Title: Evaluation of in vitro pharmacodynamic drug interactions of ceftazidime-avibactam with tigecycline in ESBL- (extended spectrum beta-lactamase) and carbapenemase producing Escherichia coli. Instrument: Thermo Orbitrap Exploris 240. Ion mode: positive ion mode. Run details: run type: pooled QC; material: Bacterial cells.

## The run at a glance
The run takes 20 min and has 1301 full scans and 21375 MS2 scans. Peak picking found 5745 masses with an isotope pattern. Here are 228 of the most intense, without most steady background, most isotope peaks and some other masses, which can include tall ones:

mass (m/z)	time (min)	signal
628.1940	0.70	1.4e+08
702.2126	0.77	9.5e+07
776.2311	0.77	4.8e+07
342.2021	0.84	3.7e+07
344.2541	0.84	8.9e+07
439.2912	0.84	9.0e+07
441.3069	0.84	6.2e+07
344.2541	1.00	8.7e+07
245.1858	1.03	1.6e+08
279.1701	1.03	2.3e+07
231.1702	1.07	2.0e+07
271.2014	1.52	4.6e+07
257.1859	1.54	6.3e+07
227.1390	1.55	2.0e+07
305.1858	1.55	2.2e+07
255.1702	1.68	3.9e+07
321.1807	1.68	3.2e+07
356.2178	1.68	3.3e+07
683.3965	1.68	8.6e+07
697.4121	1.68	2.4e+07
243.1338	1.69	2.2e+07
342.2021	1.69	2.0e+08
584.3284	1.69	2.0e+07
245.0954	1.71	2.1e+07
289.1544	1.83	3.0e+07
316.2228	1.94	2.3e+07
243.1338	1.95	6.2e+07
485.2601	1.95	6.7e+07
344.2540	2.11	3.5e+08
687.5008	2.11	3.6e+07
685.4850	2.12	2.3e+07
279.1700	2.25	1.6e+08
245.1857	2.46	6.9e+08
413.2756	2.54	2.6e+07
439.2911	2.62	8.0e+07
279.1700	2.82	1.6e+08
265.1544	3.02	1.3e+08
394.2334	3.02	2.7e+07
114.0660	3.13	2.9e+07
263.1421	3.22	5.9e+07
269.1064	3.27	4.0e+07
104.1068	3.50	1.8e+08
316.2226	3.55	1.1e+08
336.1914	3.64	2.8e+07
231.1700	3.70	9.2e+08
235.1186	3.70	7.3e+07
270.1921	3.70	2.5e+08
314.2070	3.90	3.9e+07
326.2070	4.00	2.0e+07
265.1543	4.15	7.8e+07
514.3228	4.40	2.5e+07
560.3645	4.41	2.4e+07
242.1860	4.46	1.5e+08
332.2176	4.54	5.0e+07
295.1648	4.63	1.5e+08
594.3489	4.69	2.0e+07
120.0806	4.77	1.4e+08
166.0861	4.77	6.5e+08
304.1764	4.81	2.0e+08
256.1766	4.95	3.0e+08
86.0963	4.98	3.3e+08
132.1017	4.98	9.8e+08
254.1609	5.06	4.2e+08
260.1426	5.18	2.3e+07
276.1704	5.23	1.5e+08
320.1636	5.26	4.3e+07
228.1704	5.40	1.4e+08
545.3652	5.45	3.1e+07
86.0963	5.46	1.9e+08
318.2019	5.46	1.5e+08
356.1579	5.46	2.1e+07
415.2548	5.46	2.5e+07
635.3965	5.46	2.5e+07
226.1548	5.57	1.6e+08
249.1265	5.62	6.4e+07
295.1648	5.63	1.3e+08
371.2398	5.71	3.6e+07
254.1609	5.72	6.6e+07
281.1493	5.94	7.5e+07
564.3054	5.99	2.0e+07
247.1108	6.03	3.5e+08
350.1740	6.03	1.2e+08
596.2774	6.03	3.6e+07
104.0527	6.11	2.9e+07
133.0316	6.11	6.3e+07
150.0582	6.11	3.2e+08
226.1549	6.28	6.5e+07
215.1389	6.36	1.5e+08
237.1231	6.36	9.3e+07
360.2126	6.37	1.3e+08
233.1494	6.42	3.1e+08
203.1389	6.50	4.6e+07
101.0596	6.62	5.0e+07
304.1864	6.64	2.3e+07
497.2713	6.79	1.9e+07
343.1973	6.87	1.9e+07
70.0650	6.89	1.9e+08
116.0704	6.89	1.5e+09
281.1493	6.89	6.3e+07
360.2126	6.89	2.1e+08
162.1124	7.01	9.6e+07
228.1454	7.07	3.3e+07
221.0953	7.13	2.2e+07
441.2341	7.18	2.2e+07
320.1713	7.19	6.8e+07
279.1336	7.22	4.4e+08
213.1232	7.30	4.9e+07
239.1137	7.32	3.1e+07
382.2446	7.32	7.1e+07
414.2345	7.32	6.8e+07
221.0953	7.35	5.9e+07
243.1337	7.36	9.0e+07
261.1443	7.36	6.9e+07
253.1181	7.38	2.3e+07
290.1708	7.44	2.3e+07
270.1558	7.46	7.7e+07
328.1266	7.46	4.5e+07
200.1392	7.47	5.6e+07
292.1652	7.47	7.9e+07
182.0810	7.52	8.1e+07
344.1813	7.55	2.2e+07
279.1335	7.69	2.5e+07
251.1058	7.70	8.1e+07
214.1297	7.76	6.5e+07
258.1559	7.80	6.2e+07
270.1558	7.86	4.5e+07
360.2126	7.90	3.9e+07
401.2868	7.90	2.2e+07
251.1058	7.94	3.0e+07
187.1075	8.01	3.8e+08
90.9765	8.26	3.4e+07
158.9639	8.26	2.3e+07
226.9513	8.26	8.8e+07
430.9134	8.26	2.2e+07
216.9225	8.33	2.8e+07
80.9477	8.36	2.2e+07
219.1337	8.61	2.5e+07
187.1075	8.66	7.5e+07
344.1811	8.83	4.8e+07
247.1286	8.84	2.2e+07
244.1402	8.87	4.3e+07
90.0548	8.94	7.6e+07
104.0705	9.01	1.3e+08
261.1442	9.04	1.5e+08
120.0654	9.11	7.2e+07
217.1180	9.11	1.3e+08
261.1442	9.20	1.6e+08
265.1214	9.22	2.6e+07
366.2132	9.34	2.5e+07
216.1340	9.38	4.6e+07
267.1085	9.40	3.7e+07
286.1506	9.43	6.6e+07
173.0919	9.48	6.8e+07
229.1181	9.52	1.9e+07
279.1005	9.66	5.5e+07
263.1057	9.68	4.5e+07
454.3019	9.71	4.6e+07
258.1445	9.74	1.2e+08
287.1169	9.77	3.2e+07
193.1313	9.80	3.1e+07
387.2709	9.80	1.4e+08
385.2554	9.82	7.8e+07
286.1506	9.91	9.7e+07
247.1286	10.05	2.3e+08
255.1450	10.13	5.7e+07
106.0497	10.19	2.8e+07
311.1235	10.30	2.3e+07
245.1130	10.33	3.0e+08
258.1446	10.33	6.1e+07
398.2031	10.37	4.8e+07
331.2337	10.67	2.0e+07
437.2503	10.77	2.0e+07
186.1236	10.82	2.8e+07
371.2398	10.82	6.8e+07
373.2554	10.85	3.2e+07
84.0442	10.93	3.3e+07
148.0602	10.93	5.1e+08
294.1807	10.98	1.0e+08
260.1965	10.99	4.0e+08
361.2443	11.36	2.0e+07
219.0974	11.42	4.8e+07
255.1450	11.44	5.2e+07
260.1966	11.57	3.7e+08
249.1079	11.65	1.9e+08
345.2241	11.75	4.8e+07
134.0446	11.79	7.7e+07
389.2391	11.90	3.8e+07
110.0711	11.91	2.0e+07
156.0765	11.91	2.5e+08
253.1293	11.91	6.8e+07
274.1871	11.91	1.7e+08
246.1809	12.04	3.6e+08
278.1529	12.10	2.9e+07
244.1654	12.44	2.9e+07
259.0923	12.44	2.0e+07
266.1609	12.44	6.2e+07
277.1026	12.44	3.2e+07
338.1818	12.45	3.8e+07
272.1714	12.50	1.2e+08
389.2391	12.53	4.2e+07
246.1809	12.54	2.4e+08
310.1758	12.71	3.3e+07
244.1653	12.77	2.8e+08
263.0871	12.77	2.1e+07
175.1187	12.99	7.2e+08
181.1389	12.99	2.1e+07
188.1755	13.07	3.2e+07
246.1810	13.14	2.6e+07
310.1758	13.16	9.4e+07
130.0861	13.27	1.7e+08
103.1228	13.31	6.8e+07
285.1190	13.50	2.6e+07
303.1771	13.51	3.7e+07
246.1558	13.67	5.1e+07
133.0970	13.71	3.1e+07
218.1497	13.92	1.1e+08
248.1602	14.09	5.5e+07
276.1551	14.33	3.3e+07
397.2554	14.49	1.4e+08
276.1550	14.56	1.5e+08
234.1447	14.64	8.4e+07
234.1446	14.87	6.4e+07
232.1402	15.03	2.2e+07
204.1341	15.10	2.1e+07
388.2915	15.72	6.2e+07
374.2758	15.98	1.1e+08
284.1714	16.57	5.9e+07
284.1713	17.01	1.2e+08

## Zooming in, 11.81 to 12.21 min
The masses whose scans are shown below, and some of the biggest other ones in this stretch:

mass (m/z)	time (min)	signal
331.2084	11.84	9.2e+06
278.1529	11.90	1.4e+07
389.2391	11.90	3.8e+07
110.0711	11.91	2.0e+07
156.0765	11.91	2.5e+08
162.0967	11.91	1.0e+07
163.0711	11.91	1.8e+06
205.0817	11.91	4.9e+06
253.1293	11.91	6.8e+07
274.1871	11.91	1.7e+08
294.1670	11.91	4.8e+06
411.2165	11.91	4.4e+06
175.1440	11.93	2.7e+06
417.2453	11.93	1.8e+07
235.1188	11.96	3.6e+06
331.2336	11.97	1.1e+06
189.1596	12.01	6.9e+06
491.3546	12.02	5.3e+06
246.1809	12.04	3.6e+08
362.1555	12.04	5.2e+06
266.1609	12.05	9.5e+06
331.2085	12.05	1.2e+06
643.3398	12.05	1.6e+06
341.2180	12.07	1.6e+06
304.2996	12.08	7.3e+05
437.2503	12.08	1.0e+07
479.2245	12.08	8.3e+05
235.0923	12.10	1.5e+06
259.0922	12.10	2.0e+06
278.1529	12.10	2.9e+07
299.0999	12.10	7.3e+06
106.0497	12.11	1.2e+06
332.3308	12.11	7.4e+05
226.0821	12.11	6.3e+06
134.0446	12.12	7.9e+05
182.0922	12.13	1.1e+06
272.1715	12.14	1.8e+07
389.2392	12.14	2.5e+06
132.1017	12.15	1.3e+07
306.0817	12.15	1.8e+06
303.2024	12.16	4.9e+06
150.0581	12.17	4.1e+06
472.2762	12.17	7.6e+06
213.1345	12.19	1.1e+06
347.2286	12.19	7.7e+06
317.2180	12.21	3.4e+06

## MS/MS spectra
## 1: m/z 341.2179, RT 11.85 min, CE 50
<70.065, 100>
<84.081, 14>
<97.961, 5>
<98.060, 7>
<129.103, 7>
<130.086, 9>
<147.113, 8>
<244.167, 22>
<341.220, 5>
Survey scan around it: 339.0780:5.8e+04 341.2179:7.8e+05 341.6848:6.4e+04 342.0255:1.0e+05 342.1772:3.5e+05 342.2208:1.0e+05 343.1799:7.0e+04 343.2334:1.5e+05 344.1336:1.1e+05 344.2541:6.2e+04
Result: prolylprolyllysine, C16H28N4O4, [M+H]+, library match (level 2). SMILES NCCCCC(NC(=O)C1CCCN1C(=O)C1CCCN1)C(=O)O.
Peak formulas, by exact mass:
  70.065: C4H8N+ pyrrolinium (proline/pyrrolidine immonium)
  84.081: C5H10N+
  98.060: C5H8NO+ (*C(=O)C1CCCN1)
  129.103: C6H13N2O+
  130.086: C6H12NO2+ (*C(CCCCN)C(=O)O)
  147.113: C6H15N2O2+ (*NC(CCCCN)C(=O)O)
  341.220: precursor

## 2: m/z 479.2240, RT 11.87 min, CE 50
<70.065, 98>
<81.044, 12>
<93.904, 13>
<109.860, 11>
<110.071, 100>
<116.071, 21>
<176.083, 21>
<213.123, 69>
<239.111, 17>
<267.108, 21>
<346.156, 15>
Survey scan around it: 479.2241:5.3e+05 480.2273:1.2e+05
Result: C21H31N6O7+; most likely C21H30N6O7 as [M+H]+. No structure assigned.
Peak formulas, by exact mass:
  70.065: C4H8N+
  81.044: C4H5N2+
  110.071: C5H8N3+
  116.071: C5H10NO2+
  176.083: C9H10N3O+
  213.123: C10H17N2O3+
  267.108: C11H15N4O4+

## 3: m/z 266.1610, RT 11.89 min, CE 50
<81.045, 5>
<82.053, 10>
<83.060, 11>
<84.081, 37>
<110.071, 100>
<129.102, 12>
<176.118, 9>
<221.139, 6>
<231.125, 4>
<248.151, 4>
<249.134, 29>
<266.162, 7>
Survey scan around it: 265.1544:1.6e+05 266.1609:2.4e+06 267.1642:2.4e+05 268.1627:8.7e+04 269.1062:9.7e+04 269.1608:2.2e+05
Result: Composition C12H20N5O2+; not identified further.
Peak formulas, by exact mass:
  81.045: C4H5N2+
  83.060: C4H7N2+
  84.081: C5H10N+
  110.071: C5H8N3+
  129.102: C6H13N2O+
  176.118: C10H14N3+ loss of C2H6N2O2
  231.125: C12H15N4O+ loss of H2O + NH3
  248.151: C12H18N5O+ loss of H2O
  249.134: C12H17N4O2+ loss of NH3
  266.162: precursor

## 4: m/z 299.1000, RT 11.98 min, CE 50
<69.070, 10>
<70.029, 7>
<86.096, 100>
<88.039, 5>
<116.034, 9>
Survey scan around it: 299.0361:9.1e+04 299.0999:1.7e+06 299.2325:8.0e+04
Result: C9H20N2O7P+; most likely C9H19N2O7P as [M+H]+. No structure assigned. Class: Carboxylic acids and derivatives.
Peak formulas, by exact mass:
  69.070: C5H9+
  70.029: C3H4NO+
  86.096: C5H12N+
  88.039: C3H6NO2+
  116.034: C4H6NO3+
Candidates for C9H19N2O7P [M+H]+, with the chance of each:
  19% CCC(C)C(N)C(=O)NC(COP(=O)(O)O)C(=O)O (in silico)
  4% CC(C)CC(N)C(=O)NC(COP(=O)(O)O)C(=O)O (in silico)
  77% not listed

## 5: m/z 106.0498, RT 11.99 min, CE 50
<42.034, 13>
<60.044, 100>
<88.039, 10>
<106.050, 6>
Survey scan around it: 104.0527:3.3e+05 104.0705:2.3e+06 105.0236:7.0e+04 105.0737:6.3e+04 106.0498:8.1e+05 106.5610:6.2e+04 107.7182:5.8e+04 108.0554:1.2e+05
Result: Composition C3H8NO3+; not identified further. Class: Carboxylic acids and derivatives. May be an in-source fragment.
Peak formulas, by exact mass:
  42.034: C2H4N+ loss of CH2O2 + H2O
  60.044: C2H6NO+ loss of CH2O2
  88.039: C3H6NO2+ loss of H2O
  106.050: precursor

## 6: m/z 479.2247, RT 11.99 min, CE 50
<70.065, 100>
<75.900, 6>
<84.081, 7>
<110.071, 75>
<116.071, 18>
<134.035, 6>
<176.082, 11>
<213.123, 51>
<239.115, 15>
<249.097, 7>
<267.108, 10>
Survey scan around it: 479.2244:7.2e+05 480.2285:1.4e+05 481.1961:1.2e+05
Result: C21H31N6O7+; most likely C21H30N6O7 as [M+H]+. No structure assigned. Class: Polypeptides.
Peak formulas, by exact mass:
  70.065: C4H8N+
  84.081: C5H10N+
  110.071: C5H8N3+
  116.071: C5H10NO2+
  134.035: C6H4N3O+
  176.082: C9H10N3O+
  213.123: C10H17N2O3+
  239.115: C12H17NO4+•
  249.097: C10H17O7+
  267.108: C11H15N4O4+

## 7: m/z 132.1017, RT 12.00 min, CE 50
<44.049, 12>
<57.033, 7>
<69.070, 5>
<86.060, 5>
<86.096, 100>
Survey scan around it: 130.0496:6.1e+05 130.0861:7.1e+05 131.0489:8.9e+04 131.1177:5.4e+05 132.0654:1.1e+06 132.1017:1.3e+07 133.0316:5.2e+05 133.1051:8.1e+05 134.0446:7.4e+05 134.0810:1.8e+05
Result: C6H13NO2, [M+H]+: Leucine or an isomer (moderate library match). C(C(C)C)C(N)C(=O)O The isomer Norleucine (CCCCC(N)C(=O)O) fits about as well. Belongs to Carboxylic acids and derivatives.
Peak formulas, by exact mass:
  44.049: C2H6N+ loss of C4H8O2
  69.070: C5H9+ loss of CH5NO2
  86.096: C5H12N+ loss of CH2O2

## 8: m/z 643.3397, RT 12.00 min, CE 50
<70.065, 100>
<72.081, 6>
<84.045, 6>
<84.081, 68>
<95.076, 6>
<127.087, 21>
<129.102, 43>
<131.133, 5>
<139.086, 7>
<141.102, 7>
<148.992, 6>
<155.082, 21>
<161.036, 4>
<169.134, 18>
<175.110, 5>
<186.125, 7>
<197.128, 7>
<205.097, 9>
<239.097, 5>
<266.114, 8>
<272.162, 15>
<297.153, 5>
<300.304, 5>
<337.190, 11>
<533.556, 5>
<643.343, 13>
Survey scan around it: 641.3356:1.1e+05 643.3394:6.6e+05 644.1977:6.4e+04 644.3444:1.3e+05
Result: C27H47N8O10+; most likely C27H46N8O10 as [M+H]+. No structure assigned. Class: Polypeptides.
Peak formulas, by exact mass:
  70.065: C4H8N+
  72.081: C4H10N+
  84.045: C4H6NO+
  84.081: C5H10N+
  127.087: C6H11N2O+
  129.102: C6H13N2O+
  139.086: C7H11N2O+
  141.102: C7H13N2O+
  155.082: C7H11N2O2+
  169.134: C9H17N2O+
  197.128: C10H17N2O2+
  205.097: C11H13N2O2+
  272.162: C13H18N7+
  297.153: C12H25O8+
  337.190: C19H23N5O+•
  643.343: precursor

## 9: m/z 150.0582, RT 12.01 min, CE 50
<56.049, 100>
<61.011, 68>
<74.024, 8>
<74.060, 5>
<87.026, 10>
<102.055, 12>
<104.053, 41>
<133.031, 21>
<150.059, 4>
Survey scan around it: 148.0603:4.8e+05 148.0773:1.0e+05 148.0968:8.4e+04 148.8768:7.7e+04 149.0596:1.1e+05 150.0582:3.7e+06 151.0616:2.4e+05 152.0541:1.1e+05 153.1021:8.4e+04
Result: Level 2: Methionine | C5H11NO2S | [M+H]+ | CSCCC(N)C(=O)O. Belongs to Organic acids and derivatives / Carboxylic acids and derivatives.
Peak formulas, by exact mass:
  56.049: C3H6N+ loss of C2H6O2S
  61.011: C2H5S+ loss of C3H7NO2
  74.024: C2H4NO2+ loss of C3H8S
  74.060: C3H8NO+ loss of C2H4OS
  87.026: C4H7S+ loss of CH5NO2
  102.055: C4H8NO2+ loss of CH4S
  104.053: C4H10NS+ loss of CH2O2
  133.031: C5H9O2S+ loss of NH3
  150.059: precursor

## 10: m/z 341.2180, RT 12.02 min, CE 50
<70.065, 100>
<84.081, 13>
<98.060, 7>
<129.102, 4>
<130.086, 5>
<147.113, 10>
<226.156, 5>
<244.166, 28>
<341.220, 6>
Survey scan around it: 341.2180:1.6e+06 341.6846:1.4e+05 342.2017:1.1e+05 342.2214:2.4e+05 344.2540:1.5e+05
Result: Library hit: prolylprolyllysine; C16H28N4O4; [M+H]+; NCCCCC(NC(=O)C1CCCN1C(=O)C1CCCN1)C(=O)O.
Peak formulas, by exact mass:
  70.065: C4H8N+ pyrrolinium (proline/pyrrolidine immonium)
  84.081: C5H10N+
  98.060: C5H8NO+ (*C(=O)C1CCCN1)
  129.102: C6H13N2O+
  130.086: C6H12NO2+ (*C(CCCCN)C(=O)O)
  147.113: C6H15N2O2+ (*NC(CCCCN)C(=O)O)
  226.156: C11H20N3O2+
  244.166: C11H22N3O3+ (*N1CCCC1C(=O)NC(CCCCN)C(=O)O)
  341.220: precursor

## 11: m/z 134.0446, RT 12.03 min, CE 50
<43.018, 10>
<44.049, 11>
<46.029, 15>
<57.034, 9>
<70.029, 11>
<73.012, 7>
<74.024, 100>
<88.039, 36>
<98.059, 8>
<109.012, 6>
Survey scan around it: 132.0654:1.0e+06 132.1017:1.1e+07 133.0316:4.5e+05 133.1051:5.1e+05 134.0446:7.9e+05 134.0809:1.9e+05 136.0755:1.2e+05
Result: Aspartic acid, C4H7NO4, [M+H]+, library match (level 2). SMILES NC(CC(=O)O)C(=O)O.
Peak formulas, by exact mass:
  43.018: C2H3O+ loss of C2H5NO3
  46.029: CH4NO+ loss of C3H4O3
  70.029: C3H4NO+ loss of CH2O2 + H2O
  74.024: C2H4NO2+ loss of C2H4O2
  88.039: C3H6NO2+ loss of CH2O2

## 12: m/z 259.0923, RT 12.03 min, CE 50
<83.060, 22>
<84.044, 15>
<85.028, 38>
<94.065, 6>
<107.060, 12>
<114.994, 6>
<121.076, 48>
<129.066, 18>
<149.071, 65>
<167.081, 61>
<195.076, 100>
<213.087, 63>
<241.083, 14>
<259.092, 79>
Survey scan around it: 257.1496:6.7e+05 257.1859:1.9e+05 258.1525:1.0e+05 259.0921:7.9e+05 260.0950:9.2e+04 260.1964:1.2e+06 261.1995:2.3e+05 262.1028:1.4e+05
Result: C10H15N2O6+; most likely C10H14N2O6 as [M+H]+. No structure assigned.
Peak formulas, by exact mass:
  83.060: C4H7N2+
  84.044: C4H6NO+
  85.028: C4H5O2+
  94.065: C6H8N+
  107.060: C6H7N2+
  121.076: C7H9N2+
  129.066: C5H9N2O2+
  149.071: C8H9N2O+
  167.081: C8H11N2O2+ loss of C2H4O4
  195.076: C9H11N2O3+ loss of CH2O2 + H2O
  213.087: C9H13N2O4+ loss of CH2O2
  241.083: C10H13N2O5+ loss of H2O
  259.092: precursor
Candidates for C10H14N2O6 [M+H]+, with the chance of each:
  23% O=C(O)CCC1N=C(O)C(CCC(=O)O)N=C1O
  3% N#CCCC(NC(CCC(=O)O)C(=O)O)C(=O)O (in silico)
  74% not listed

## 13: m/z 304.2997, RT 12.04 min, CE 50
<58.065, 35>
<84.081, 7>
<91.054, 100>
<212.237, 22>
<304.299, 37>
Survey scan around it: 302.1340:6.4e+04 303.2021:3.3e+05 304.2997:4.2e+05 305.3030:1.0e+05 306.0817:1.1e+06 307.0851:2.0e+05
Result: Composition C21H38N+; not identified further. Class: Benzene and substituted derivatives.
Peak formulas, by exact mass:
  58.065: C3H8N+
  84.081: C5H10N+
  91.054: C7H7+
  212.237: C14H30N+ loss of C7H8
  304.299: precursor

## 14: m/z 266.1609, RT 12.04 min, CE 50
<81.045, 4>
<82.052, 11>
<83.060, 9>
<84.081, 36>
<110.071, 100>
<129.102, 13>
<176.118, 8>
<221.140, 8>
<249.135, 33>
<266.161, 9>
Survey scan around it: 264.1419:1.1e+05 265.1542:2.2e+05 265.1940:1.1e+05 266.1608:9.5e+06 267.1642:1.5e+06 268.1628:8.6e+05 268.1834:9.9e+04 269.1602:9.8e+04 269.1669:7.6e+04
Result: Composition C12H20N5O2+; not identified further. Class: Carboxylic acids and derivatives.
Peak formulas, by exact mass:
  81.045: C4H5N2+
  83.060: C4H7N2+
  84.081: C5H10N+
  110.071: C5H8N3+
  129.102: C6H13N2O+
  176.118: C10H14N3+ loss of C2H6N2O2
  249.135: C12H17N4O2+ loss of NH3
  266.161: precursor

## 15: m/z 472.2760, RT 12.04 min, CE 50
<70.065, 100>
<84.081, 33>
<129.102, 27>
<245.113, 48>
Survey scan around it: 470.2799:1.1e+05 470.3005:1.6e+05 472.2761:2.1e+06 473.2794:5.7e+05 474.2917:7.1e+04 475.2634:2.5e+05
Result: Composition C21H38N5O7+; not identified further.
Peak formulas, by exact mass:
  70.065: C4H8N+
  84.081: C5H10N+
  129.102: C6H13N2O+
  245.113: C10H17N2O5+

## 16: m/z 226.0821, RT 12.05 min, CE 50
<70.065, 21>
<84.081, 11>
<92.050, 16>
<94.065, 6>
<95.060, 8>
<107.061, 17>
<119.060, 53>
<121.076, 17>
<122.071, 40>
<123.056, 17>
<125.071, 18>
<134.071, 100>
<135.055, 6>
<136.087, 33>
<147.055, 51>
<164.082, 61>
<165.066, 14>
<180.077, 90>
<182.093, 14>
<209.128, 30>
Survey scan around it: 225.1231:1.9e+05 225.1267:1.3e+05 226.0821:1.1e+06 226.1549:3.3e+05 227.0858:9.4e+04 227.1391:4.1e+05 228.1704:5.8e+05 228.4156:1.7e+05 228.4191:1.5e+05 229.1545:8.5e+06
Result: C9H12N3O4+; most likely C9H11N3O4 as [M+H]+. No structure assigned. Class: Carboxylic acids and derivatives.
Peak formulas, by exact mass:
  70.065: C4H8N+
  84.081: C5H10N+
  92.050: C6H6N+
  94.065: C6H8N+
  95.060: C5H7N2+
  107.061: C6H7N2+
  119.060: C7H7N2+
  121.076: C7H9N2+
  122.071: C6H8N3+
  123.056: C6H7N2O+
  125.071: C6H9N2O+
  134.071: C7H8N3+ loss of C2H4O4
  135.055: C7H7N2O+ loss of C2H5NO3
  136.087: C7H10N3+ loss of C2H2O4
  147.055: C8H7N2O+ loss of CH5NO3
  164.082: C8H10N3O+ loss of CH2O3
  165.066: C8H9N2O2+ loss of CH3NO2
  180.077: C8H10N3O2+ loss of CH2O2
  182.093: C8H12N3O2+ loss of CO2
Candidates for C9H11N3O4 [M+H]+, with the chance of each:
  9% 3-[(3S)-3-amino-3-carboxypropyl]pyrazine-2-carboxylic acid, NC(CCc1nccnc1C(=O)O)C(=O)O
  3% 2-[5-(2-aminoethyl)-1H-imidazol-2-yl]but-2-enedioic acid, NCCc1cnc(C(=CC(=O)O)C(=O)O)[nH]1
  88% not listed

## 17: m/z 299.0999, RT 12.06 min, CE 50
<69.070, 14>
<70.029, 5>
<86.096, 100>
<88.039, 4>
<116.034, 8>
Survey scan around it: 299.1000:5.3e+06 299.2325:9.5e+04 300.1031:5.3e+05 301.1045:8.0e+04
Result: C9H20N2O7P+; most likely C9H19N2O7P as [M+H]+. No structure assigned.
Peak formulas, by exact mass:
  69.070: C5H9+
  70.029: C3H4NO+
  86.096: C5H12N+
  88.039: C3H6NO2+
  116.034: C4H6NO3+
Candidates for C9H19N2O7P [M+H]+, with the chance of each:
  19% CCC(C)C(N)C(=O)NC(COP(=O)(O)O)C(=O)O (in silico)
  4% CC(C)CC(N)C(=O)NC(COP(=O)(O)O)C(=O)O (in silico)
  77% not listed

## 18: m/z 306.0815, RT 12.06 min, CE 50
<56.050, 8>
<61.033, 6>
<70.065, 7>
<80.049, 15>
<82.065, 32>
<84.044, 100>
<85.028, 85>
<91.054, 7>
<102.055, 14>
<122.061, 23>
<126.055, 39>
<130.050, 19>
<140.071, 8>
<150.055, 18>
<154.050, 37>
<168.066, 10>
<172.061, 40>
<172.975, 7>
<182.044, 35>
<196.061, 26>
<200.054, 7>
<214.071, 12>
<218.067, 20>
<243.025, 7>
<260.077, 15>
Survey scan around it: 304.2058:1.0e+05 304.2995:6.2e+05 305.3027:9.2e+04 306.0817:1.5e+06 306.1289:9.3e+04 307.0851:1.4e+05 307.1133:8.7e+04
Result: C11H16NO9+; most likely C11H15NO9 as [M+H]+. No structure assigned. Class: Carboxylic acids and derivatives.
Peak formulas, by exact mass:
  56.050: C3H6N+
  70.065: C4H8N+
  80.049: C5H6N+
  82.065: C5H8N+
  84.044: C4H6NO+
  85.028: C4H5O2+
  91.054: C7H7+
  102.055: C4H8NO2+
  122.061: C7H8NO+
  126.055: C6H8NO2+
  130.050: C5H8NO3+
  140.071: C7H10NO2+
  150.055: C8H8NO2+
  154.050: C7H8NO3+
  168.066: C8H10NO3+
  172.061: C7H10NO4+
  182.044: C8H8NO4+
  196.061: C9H10NO4+
  214.071: C9H12NO5+ loss of C2H4O4
  218.067: C8H12NO6+ loss of C3H4O3
  260.077: C10H14NO7+ loss of CH2O2

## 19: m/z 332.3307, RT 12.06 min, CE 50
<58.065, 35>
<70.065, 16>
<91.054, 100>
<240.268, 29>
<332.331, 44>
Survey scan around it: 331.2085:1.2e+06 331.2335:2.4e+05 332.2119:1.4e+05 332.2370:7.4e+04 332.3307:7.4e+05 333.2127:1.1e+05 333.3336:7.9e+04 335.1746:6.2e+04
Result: Composition C23H42N+; not identified further.
Peak formulas, by exact mass:
  58.065: C3H8N+
  70.065: C4H8N+
  91.054: C7H7+
  240.268: C16H34N+ loss of C7H8
  332.331: precursor

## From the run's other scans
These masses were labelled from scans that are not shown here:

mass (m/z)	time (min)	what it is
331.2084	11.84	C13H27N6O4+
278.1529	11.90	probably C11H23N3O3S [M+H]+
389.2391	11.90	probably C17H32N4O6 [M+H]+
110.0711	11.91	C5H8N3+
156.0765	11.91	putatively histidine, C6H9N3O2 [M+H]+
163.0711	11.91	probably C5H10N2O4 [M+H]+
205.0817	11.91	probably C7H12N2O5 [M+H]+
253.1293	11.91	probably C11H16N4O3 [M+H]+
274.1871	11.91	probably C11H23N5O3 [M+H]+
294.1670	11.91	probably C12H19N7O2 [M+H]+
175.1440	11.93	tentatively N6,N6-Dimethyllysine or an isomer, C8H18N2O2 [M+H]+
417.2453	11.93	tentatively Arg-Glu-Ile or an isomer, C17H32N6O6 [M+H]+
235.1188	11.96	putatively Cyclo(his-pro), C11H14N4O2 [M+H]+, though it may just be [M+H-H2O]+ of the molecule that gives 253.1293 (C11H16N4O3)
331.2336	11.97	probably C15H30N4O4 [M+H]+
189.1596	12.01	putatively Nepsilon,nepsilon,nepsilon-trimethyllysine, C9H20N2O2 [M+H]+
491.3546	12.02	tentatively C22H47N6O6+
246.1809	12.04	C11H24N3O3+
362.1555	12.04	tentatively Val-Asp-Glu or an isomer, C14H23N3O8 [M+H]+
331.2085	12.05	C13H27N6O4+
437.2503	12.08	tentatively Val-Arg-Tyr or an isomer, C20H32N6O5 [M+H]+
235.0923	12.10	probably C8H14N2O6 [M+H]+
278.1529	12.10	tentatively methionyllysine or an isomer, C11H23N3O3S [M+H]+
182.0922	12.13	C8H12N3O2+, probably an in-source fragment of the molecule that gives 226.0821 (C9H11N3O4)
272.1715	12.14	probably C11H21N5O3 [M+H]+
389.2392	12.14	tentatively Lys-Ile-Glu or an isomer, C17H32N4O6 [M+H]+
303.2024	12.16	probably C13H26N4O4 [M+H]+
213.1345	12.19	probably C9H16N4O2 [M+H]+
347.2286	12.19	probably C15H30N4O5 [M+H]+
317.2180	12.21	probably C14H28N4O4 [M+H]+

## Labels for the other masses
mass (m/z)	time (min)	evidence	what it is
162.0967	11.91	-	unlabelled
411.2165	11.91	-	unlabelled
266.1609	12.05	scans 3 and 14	C12H20N5O2+
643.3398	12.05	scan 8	probably C27H46N8O10 [M+H]+
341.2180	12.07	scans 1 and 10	putatively prolylprolyllysine, C16H28N4O4 [M+H]+
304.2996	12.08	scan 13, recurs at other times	C21H38N+ (perhaps background, or a peak's tail)
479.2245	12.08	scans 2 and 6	probably C21H30N6O7 [M+H]+
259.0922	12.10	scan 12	probably C10H14N2O6 [M+H]+
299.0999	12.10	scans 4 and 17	probably C9H19N2O7P [M+H]+
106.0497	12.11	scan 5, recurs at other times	C3H8NO3+ (perhaps background, or a peak's tail)
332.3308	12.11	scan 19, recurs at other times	C23H42N+ (perhaps background, or a peak's tail)
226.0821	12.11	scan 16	probably C9H11N3O4 [M+H]+
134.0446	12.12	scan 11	putatively Aspartic acid, C4H7NO4 [M+H]+
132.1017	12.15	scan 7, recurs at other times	tentatively Leucine or an isomer, C6H13NO2 [M+H]+ (perhaps background, or a peak's tail)
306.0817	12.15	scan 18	probably C11H15NO9 [M+H]+
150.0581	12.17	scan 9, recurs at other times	putatively Methionine, C5H11NO2S [M+H]+ (perhaps background, or a peak's tail)
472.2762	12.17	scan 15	C21H38N5O7+

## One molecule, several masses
- At 12.11 min, 2 masses probably come from one molecule, C9H11N3O4: 226.0821 [M+H]+ and 182.0922 fragment.